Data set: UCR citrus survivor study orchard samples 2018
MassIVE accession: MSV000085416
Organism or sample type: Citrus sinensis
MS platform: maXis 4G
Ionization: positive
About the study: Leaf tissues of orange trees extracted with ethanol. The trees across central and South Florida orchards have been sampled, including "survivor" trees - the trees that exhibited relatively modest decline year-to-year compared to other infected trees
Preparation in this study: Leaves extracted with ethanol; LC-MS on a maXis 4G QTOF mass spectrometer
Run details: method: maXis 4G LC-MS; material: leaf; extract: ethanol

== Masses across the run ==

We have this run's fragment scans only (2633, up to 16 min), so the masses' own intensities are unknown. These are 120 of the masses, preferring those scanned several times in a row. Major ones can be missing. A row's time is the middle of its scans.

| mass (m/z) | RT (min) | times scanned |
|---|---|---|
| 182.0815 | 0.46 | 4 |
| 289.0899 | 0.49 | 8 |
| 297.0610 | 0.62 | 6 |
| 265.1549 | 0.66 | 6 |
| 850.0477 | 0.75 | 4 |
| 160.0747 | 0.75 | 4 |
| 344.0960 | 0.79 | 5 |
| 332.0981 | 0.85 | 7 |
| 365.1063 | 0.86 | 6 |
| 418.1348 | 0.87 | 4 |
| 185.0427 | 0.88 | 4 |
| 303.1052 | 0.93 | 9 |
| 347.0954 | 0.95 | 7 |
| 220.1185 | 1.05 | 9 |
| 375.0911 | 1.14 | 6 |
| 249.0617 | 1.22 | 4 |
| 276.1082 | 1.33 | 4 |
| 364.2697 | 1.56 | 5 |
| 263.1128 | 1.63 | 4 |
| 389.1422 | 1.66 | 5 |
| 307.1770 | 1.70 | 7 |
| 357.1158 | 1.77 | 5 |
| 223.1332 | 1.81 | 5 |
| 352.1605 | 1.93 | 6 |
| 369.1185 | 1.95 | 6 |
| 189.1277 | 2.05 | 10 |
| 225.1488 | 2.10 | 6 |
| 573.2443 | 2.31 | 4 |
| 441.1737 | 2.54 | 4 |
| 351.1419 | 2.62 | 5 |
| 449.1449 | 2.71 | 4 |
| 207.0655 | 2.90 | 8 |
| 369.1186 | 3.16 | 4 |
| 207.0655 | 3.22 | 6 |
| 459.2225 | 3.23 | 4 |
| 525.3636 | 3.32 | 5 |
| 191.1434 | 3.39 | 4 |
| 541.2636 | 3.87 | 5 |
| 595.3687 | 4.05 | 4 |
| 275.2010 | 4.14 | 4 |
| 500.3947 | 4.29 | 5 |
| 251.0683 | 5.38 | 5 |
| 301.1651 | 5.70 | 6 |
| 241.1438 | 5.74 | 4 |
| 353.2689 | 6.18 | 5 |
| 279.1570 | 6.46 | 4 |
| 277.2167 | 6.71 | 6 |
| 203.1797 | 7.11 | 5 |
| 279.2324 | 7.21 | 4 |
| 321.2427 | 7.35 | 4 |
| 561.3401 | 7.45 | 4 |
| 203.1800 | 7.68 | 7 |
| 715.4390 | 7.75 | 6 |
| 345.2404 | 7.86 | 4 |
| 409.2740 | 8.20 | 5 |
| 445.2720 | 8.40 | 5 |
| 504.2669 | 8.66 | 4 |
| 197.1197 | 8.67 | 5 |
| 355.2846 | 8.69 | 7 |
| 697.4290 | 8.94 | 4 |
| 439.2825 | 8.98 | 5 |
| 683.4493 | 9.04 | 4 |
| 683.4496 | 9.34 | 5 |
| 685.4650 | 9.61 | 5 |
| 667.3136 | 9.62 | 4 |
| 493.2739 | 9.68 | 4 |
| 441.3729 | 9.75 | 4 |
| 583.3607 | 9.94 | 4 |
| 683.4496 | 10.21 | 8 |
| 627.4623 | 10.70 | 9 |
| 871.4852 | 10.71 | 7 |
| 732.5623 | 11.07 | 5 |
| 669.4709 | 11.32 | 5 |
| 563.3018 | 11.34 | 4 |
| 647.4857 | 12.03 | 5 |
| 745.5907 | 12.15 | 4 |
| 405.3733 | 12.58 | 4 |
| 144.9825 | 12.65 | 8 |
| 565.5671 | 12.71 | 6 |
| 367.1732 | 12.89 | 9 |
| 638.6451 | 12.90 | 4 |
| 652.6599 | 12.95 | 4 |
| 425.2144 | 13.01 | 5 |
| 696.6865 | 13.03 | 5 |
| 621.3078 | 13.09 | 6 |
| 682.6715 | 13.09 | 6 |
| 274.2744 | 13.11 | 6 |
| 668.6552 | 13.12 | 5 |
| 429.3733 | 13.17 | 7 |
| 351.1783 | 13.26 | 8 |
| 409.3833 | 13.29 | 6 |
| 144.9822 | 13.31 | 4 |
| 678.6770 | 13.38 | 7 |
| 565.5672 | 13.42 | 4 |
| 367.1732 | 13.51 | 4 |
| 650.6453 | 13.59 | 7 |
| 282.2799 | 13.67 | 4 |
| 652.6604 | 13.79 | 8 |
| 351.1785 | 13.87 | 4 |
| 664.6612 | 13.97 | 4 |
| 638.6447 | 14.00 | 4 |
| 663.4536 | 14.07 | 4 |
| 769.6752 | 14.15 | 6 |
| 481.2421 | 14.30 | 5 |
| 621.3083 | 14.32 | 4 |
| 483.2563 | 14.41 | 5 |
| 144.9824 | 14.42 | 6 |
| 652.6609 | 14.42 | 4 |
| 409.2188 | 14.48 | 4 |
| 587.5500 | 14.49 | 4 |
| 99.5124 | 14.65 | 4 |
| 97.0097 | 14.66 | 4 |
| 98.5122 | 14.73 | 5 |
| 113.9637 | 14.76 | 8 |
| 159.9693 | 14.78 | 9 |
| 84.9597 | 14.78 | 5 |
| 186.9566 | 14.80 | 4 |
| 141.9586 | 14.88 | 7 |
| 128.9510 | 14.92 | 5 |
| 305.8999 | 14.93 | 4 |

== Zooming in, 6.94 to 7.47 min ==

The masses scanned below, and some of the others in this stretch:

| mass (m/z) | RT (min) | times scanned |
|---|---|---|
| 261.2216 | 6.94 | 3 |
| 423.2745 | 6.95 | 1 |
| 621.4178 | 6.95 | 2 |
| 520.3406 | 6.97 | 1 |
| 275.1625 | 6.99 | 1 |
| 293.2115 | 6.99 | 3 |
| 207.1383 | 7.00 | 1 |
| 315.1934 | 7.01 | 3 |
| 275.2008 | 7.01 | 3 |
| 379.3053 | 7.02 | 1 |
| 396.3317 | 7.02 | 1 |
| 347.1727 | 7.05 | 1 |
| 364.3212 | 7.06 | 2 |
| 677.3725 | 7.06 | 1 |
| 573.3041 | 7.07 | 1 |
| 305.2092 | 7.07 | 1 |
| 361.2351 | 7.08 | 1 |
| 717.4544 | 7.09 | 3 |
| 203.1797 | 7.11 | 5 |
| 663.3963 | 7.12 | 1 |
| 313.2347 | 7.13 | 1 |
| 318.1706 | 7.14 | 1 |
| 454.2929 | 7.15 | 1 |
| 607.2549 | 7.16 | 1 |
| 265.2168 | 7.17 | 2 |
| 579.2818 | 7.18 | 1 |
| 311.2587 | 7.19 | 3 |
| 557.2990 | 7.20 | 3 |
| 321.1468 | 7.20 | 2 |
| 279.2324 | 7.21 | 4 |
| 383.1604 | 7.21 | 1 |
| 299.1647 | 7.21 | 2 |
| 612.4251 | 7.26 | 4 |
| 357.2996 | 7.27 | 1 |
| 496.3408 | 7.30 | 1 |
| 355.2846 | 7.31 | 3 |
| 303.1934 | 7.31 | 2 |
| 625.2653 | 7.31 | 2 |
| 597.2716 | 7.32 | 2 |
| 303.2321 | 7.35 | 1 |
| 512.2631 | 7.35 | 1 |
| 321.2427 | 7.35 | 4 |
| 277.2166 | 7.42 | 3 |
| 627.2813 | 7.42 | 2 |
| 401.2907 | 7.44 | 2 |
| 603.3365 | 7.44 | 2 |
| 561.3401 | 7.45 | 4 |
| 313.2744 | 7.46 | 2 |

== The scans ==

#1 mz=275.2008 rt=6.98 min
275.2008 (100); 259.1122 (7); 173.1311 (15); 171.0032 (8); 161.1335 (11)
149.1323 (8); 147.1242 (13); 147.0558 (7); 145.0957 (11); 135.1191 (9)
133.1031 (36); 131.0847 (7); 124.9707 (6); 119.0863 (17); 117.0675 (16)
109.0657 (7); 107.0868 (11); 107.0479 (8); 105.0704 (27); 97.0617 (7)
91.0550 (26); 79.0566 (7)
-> The ion is C18H27O2+.

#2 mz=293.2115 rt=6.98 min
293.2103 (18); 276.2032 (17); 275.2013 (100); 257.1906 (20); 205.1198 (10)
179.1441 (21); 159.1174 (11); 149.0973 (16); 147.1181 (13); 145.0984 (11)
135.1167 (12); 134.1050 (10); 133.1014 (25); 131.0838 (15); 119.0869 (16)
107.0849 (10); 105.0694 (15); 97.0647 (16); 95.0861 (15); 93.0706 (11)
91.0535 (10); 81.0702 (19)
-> The ion is C18H29O3+.
Annotated peaks:
- 81.0702 C6H9+
- 91.0535 C7H7+
- 93.0706 C7H9+
- 95.0861 C7H11+
- 97.0647 C6H9O+
- 105.0694 C8H9+
- 107.0849 C8H11+
- 133.1014 C10H13+
- 135.1167 C10H15+
- 159.1174 C12H15+
- 179.1441 C12H19O+
- 257.1906 C18H25O+ (2 H2O lost)
- 275.2013 C18H27O2+ (H2O lost)
- 293.2103 C18H29O3+ (precursor)

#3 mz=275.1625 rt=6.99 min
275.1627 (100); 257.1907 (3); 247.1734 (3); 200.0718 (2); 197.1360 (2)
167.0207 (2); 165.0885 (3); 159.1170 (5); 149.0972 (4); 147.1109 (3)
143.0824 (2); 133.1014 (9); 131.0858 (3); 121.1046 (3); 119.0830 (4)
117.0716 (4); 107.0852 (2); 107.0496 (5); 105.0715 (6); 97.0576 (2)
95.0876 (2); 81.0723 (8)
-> The ion is C15H24NaO3+. Another ion of the same compound would help confirm this.

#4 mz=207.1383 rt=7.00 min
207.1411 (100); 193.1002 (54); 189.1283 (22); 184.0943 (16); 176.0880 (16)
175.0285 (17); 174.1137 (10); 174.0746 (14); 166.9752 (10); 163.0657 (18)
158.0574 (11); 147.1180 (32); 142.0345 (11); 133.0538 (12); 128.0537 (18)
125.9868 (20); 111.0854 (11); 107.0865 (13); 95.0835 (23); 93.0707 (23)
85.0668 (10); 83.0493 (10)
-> Losses from the precursor: H2O to 189.1283, C2H4O2 to 147.1180. Small ions: 83.0493 C5H7O+.

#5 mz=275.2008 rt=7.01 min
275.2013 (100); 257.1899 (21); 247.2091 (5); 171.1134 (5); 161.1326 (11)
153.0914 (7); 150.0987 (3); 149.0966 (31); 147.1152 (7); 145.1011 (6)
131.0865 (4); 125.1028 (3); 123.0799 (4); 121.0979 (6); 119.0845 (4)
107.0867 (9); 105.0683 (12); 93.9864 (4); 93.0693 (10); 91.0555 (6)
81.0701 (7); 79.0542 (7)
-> The ion is C18H27O2+.
Annotated peaks:
- 79.0542 C6H7+
- 81.0701 C6H9+
- 93.0693 C7H9+
- 123.0799 C8H11O+
- 131.0865 C10H11+
- 145.1011 C11H13+
- 149.0966 C10H13O+
- 153.0914 C9H13O2+
- 161.1326 C12H17+
- 257.1899 C18H25O+ (H2O lost)
- 275.2013 C18H27O2+ (precursor)

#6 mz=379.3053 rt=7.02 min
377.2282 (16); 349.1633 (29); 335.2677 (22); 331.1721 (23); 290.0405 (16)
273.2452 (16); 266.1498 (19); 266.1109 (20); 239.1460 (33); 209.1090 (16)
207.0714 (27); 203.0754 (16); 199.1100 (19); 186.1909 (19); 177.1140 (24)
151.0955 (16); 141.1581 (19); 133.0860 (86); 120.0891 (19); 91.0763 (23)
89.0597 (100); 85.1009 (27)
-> Ion C20H43O6+, likely [M+H]+ of C20H42O6; structure open. Some main peaks are unassigned, so the spectrum may be mixed.

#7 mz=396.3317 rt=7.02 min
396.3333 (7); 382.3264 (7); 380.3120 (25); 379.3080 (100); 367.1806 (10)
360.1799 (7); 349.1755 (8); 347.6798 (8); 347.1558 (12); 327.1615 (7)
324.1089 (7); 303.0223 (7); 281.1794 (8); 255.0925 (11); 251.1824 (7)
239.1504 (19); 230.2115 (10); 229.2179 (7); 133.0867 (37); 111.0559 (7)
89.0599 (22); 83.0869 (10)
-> Appears at about the same time as scan 6, and together they fit one molecule, C20H42O6, as [M+H]+ there and [M+NH4]+ here. So this ion is probably C20H46NO6+.

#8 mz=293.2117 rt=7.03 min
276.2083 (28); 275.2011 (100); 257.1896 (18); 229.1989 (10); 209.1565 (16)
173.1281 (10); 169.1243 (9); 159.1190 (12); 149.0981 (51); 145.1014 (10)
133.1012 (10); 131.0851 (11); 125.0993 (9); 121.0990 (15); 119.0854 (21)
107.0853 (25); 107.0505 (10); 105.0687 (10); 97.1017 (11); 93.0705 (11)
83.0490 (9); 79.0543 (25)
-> The ion is C18H29O3+.
Annotated peaks:
- 79.0543 C6H7+
- 83.0490 C5H7O+
- 93.0705 C7H9+
- 97.1017 C7H13+
- 107.0853 C8H11+
- 119.0854 C9H11+
- 131.0851 C10H11+
- 133.1012 C10H13+
- 145.1014 C11H13+
- 257.1896 C18H25O+ (2 H2O lost)
- 275.2011 C18H27O2+ (H2O lost)
- 276.2083 C18H28O2+•

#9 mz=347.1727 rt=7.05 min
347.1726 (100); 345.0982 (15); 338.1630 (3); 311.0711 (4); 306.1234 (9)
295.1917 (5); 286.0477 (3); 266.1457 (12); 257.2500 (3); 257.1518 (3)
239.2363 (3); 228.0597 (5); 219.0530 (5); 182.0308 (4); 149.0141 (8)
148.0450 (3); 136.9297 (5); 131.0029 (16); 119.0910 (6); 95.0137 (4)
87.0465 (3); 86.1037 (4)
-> Unknown.

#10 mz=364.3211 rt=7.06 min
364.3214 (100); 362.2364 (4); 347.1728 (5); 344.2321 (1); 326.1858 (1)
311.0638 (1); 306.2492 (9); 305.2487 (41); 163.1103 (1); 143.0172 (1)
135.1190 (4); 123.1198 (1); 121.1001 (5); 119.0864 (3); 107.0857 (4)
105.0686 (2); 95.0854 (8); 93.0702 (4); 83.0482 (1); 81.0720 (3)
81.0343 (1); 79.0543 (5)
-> Losses from the precursor: C3H9N to 305.2487. Tentative formulas, best first: C23H42NO2+ 0.56. Top candidate: [M+H]+ of C23H41NO2. Under C23H42NO2+: fragment formulas: 305.2487 C20H33O2+, 119.0864 C9H11+, 107.0857 C8H11+, 95.0854 C7H11+, 93.0702 C7H9+, 79.0543 C6H7+.

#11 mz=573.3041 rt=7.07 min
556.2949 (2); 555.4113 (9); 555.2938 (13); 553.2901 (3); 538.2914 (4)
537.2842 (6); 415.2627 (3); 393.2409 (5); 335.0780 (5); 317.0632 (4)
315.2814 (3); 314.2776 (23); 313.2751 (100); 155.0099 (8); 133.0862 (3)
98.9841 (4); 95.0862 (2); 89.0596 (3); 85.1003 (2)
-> Probably LPI 16:0, C25H49O12P, as [M+H]+.
Annotated peaks:
- 155.0099 C3H8O5P+
- 313.2751 C19H37O3+
- 393.2409 C19H38O6P+
- 537.2842 C25H46O10P+ (2 H2O lost)
- 555.2938 C25H48O11P+ (H2O lost)

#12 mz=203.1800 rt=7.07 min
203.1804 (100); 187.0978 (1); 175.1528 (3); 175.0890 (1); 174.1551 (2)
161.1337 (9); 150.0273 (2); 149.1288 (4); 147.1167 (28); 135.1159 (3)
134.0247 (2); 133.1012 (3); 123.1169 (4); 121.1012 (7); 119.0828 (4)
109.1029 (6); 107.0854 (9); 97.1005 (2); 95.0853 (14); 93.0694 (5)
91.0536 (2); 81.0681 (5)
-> The ion is C15H23+.
Annotated peaks:
- 91.0536 C7H7+
- 93.0694 C7H9+
- 95.0853 C7H11+
- 97.1005 C7H13+
- 107.0854 C8H11+ (C7H12 lost)
- 121.1012 C9H13+ (C6H10 lost)
- 123.1169 C9H15+ (C6H8 lost)
- 133.1012 C10H13+ (C5H10 lost)
- 147.1167 C11H15+ (C4H8 lost)
- 203.1804 C15H23+ (precursor)

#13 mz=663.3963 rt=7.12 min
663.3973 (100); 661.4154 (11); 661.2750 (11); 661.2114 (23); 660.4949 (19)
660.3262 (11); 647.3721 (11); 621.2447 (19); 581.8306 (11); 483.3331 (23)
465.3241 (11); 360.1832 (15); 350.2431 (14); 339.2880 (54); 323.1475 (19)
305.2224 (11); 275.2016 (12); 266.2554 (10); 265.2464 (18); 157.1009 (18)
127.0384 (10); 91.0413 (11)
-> Best ion formula, uncertain: C33H59O13+. This scan alone may not settle the call.

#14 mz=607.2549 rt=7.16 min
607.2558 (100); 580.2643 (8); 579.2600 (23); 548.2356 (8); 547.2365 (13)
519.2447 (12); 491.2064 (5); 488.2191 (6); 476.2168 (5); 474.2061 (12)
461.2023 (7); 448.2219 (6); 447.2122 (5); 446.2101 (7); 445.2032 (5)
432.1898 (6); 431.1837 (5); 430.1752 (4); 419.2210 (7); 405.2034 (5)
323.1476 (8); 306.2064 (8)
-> Best ion formula, uncertain: C35H35N4O6+. The call may need more than this one scan.
Annotated peaks:
- 323.1476 C15H21N3O5+•
- 430.1752 C25H24N3O4+
- 431.1837 C25H25N3O4+•
- 445.2032 C29H25N4O+
- 448.2219 C26H30N3O4+
- 461.2023 C34H25N2+
- 474.2061 C32H28NO3+
- 476.2168 C27H30N3O5+
- 488.2191 C28H30N3O5+
- 491.2064 C30H27N4O3+
- 579.2600 C34H35N4O5+ (CO lost)
- 607.2558 C35H35N4O6+ (precursor)

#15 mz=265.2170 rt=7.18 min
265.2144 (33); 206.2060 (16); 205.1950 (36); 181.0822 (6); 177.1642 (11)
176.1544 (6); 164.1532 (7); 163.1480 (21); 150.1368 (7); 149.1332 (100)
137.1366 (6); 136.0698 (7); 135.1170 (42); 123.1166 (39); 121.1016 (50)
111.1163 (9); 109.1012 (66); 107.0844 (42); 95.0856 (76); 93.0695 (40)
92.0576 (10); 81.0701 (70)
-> The ion is C17H29O2+.
Annotated peaks:
- 81.0701 C6H9+
- 93.0695 C7H9+
- 95.0856 C7H11+
- 109.1012 C8H13+
- 111.1163 C8H15+
- 121.1016 C9H13+
- 123.1166 C9H15+
- 135.1170 C10H15+
- 149.1332 C11H17+
- 163.1480 C12H19+
- 177.1642 C13H21+ (C4H8O2 lost)
- 205.1950 C15H25+ (C2H4O2 lost)
- 265.2144 C17H29O2+ (precursor)

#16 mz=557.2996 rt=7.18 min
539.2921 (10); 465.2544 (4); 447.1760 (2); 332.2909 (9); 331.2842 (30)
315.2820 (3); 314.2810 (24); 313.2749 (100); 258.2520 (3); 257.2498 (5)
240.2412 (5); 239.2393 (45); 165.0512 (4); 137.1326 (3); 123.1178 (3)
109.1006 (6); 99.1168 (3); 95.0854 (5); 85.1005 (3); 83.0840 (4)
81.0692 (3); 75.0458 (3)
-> Ion C25H49O11S+, likely [M+H]+ of C25H48O11S; structure open.
Annotated peaks:
- 95.0854 C7H11+
- 109.1006 C8H13+
- 313.2749 C19H37O3+
- 331.2842 C19H39O4+

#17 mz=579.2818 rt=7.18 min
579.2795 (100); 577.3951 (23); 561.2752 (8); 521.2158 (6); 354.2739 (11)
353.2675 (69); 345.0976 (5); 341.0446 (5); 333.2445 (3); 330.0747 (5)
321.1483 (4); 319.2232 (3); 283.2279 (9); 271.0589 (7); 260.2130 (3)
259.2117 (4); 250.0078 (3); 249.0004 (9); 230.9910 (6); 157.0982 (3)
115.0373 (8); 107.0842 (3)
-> Comes out with scan 16, and together they fit one molecule, C25H48O11S, as [M+H]+ there and [M+Na]+ here. A weak lead: SQMG 16:0, C25H48O11S, [M+Na]+.
Annotated peaks:
- 115.0373 C3H8NaO3+
- 283.2279 C17H31O3+
- 345.0976 C13H22NaO7S+
- 353.2675 C19H38NaO4+
- 579.2795 C25H48NaO11S+ (precursor)

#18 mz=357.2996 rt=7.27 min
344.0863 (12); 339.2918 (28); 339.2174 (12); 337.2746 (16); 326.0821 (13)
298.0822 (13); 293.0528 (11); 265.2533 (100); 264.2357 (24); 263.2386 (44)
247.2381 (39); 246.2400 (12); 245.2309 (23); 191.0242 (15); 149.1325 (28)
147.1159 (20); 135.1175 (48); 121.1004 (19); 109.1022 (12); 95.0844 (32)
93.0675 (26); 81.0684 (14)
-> Ion C21H41O4+, likely [M+H]+ of C21H40O4; structure open.

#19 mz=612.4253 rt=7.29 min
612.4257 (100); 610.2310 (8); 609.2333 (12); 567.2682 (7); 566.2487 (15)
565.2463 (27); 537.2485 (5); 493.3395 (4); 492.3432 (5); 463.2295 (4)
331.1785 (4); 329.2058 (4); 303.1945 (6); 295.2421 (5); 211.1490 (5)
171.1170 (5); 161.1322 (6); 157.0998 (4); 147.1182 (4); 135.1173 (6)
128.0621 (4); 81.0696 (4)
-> Best ion formula, uncertain: C37H58NO6+. This scan alone may not settle the call.

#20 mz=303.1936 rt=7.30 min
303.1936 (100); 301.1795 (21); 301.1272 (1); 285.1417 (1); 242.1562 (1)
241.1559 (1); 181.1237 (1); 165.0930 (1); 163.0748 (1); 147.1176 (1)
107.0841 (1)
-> Best ion formula, uncertain: C17H28NaO3+. This scan alone may not settle the call.

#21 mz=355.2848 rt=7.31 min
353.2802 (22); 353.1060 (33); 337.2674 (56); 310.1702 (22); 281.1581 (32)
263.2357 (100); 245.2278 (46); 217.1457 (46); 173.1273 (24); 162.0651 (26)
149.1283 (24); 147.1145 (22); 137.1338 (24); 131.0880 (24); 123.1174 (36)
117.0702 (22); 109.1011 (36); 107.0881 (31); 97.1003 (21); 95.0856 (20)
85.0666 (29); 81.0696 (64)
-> The ion is C21H39O4+.

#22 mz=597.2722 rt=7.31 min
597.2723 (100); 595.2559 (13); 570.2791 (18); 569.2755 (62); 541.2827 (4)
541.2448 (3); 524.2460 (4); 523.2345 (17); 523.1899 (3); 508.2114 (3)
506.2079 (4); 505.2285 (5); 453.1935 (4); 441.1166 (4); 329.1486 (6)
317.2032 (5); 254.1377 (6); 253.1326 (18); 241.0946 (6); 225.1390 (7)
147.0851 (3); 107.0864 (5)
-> Best ion formula, uncertain: C34H37N4O6+.
Annotated peaks:
- 107.0864 C8H11+
- 225.1390 C15H17N2+
- 453.1935 C27H25N4O3+
- 506.2079 C31H28N3O4+ (C3H9NO2 lost)
- 508.2114 C32H30NO5+ (C2H7N3O lost)
- 523.2345 C31H31N4O4+ (C3H6O2 lost)
- 541.2448 C31H33N4O5+ (C3H4O lost)
- 541.2827 C32H37N4O4+ (C2O2 lost)
- 569.2755 C33H37N4O5+ (CO lost)
- 597.2723 C34H37N4O6+ (precursor)

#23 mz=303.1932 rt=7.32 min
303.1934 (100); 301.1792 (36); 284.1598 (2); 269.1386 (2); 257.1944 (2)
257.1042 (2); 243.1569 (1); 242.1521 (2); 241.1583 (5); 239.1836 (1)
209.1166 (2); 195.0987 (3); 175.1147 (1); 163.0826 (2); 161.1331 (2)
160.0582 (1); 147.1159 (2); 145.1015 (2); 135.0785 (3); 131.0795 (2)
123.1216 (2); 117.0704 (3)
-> Best ion formula, uncertain: C17H28NaO3+.

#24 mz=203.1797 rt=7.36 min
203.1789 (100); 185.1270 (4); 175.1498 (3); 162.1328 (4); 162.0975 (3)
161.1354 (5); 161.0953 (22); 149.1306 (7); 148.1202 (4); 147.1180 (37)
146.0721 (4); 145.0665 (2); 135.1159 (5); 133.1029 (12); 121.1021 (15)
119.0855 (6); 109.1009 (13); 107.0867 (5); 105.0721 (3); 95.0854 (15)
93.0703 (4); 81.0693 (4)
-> The ion is C15H23+. This scan alone may not settle the call.

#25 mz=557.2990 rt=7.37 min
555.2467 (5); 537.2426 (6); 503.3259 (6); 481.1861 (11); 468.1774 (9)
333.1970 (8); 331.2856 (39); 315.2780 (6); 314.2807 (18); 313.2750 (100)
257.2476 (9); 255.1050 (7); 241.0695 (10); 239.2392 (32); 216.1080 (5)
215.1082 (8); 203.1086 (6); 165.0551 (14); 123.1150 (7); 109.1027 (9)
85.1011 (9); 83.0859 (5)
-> Appears at about the same time as scan 17, and together they fit one molecule, C25H48O11S, as [M+Na]+ there and [M+H]+ here. A weak lead: SQMG 16:0, C25H48O11S, [M+H]+.
Annotated peaks:
- 83.0859 C6H11+
- 85.1011 C6H13+
- 165.0551 C9H9O3+
- 255.1050 C13H19O3S+
- 257.2476 C16H33O2+
- 313.2750 C19H37O3+
- 331.2856 C19H39O4+

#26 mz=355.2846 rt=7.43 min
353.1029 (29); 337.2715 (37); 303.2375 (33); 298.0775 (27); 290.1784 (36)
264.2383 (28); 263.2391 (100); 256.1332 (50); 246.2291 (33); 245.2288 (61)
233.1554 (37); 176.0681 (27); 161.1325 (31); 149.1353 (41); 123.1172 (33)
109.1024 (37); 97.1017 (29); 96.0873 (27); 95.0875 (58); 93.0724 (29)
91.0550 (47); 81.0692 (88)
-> The ion is C21H39O4+. Some main peaks are unassigned, so the spectrum may be mixed.

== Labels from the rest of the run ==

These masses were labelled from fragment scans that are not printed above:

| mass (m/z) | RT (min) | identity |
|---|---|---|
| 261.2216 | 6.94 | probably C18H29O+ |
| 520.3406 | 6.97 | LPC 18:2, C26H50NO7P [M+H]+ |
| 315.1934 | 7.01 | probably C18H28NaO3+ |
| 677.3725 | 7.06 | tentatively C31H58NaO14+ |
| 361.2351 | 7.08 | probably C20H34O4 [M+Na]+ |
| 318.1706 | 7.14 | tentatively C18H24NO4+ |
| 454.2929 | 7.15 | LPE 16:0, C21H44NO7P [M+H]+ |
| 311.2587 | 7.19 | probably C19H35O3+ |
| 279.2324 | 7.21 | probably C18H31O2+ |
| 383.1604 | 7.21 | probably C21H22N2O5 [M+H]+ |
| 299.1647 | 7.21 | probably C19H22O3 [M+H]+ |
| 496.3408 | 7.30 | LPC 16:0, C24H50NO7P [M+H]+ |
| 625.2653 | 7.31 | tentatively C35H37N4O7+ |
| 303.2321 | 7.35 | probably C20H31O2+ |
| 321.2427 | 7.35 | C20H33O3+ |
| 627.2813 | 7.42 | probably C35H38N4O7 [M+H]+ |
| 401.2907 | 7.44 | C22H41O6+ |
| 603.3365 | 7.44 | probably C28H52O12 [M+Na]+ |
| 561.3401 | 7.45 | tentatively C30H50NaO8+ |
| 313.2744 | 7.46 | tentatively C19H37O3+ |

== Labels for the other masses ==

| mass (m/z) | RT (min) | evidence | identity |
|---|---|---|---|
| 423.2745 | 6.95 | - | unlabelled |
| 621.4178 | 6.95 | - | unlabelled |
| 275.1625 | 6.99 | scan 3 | probably C15H24NaO3+ |
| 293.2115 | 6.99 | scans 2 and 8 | C18H29O3+ |
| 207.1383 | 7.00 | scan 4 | unlabelled |
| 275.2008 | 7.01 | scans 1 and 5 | probably C18H27O2+ |
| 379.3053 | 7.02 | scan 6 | probably C20H42O6 [M+H]+ (the spectrum may be mixed) |
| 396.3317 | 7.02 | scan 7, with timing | probably [M+NH4]+ of the molecule that gives 379.3053 (C20H42O6) |
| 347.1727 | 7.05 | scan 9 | unlabelled |
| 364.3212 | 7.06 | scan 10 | unlabelled |
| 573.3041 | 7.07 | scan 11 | likely LPI 16:0, C25H49O12P [M+H]+ |
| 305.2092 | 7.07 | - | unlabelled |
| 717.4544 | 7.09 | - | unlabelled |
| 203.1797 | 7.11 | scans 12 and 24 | C15H23+ |
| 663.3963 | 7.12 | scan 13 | tentatively C33H59O13+ |
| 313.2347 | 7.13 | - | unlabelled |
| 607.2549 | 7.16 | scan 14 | tentatively C35H35N4O6+ |
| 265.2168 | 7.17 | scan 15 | C17H29O2+ |
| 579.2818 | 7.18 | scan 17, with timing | probably [M+Na]+ of the molecule that gives 557.2990 (tentatively SQMG 16:0) |
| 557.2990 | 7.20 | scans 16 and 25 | tentatively SQMG 16:0, C25H48O11S [M+H]+ |
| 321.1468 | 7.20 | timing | probably [M+Na]+ of the molecule that gives 299.1647 (C19H22O3) |
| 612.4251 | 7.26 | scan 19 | tentatively C37H58NO6+ |
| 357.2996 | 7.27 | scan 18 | probably C21H40O4 [M+H]+ |
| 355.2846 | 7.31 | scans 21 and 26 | probably C21H39O4+ |
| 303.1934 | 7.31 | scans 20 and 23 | tentatively C17H28NaO3+ |
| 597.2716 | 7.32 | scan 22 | tentatively C34H37N4O6+ |
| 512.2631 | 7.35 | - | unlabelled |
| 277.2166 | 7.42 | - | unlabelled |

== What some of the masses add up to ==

- At 7.02 min, 2 masses probably come from one molecule, C20H42O6: 379.3053 [M+H]+ and 396.3317 [M+NH4]+.
- At 7.20 min, 2 masses probably come from one molecule, tentatively SQMG 16:0 (C25H48O11S): 557.2990 [M+H]+ and 579.2818 [M+Na]+.
- At 7.21 min, 2 masses probably come from one molecule, C19H22O3: 299.1647 [M+H]+ and 321.1468 [M+Na]+.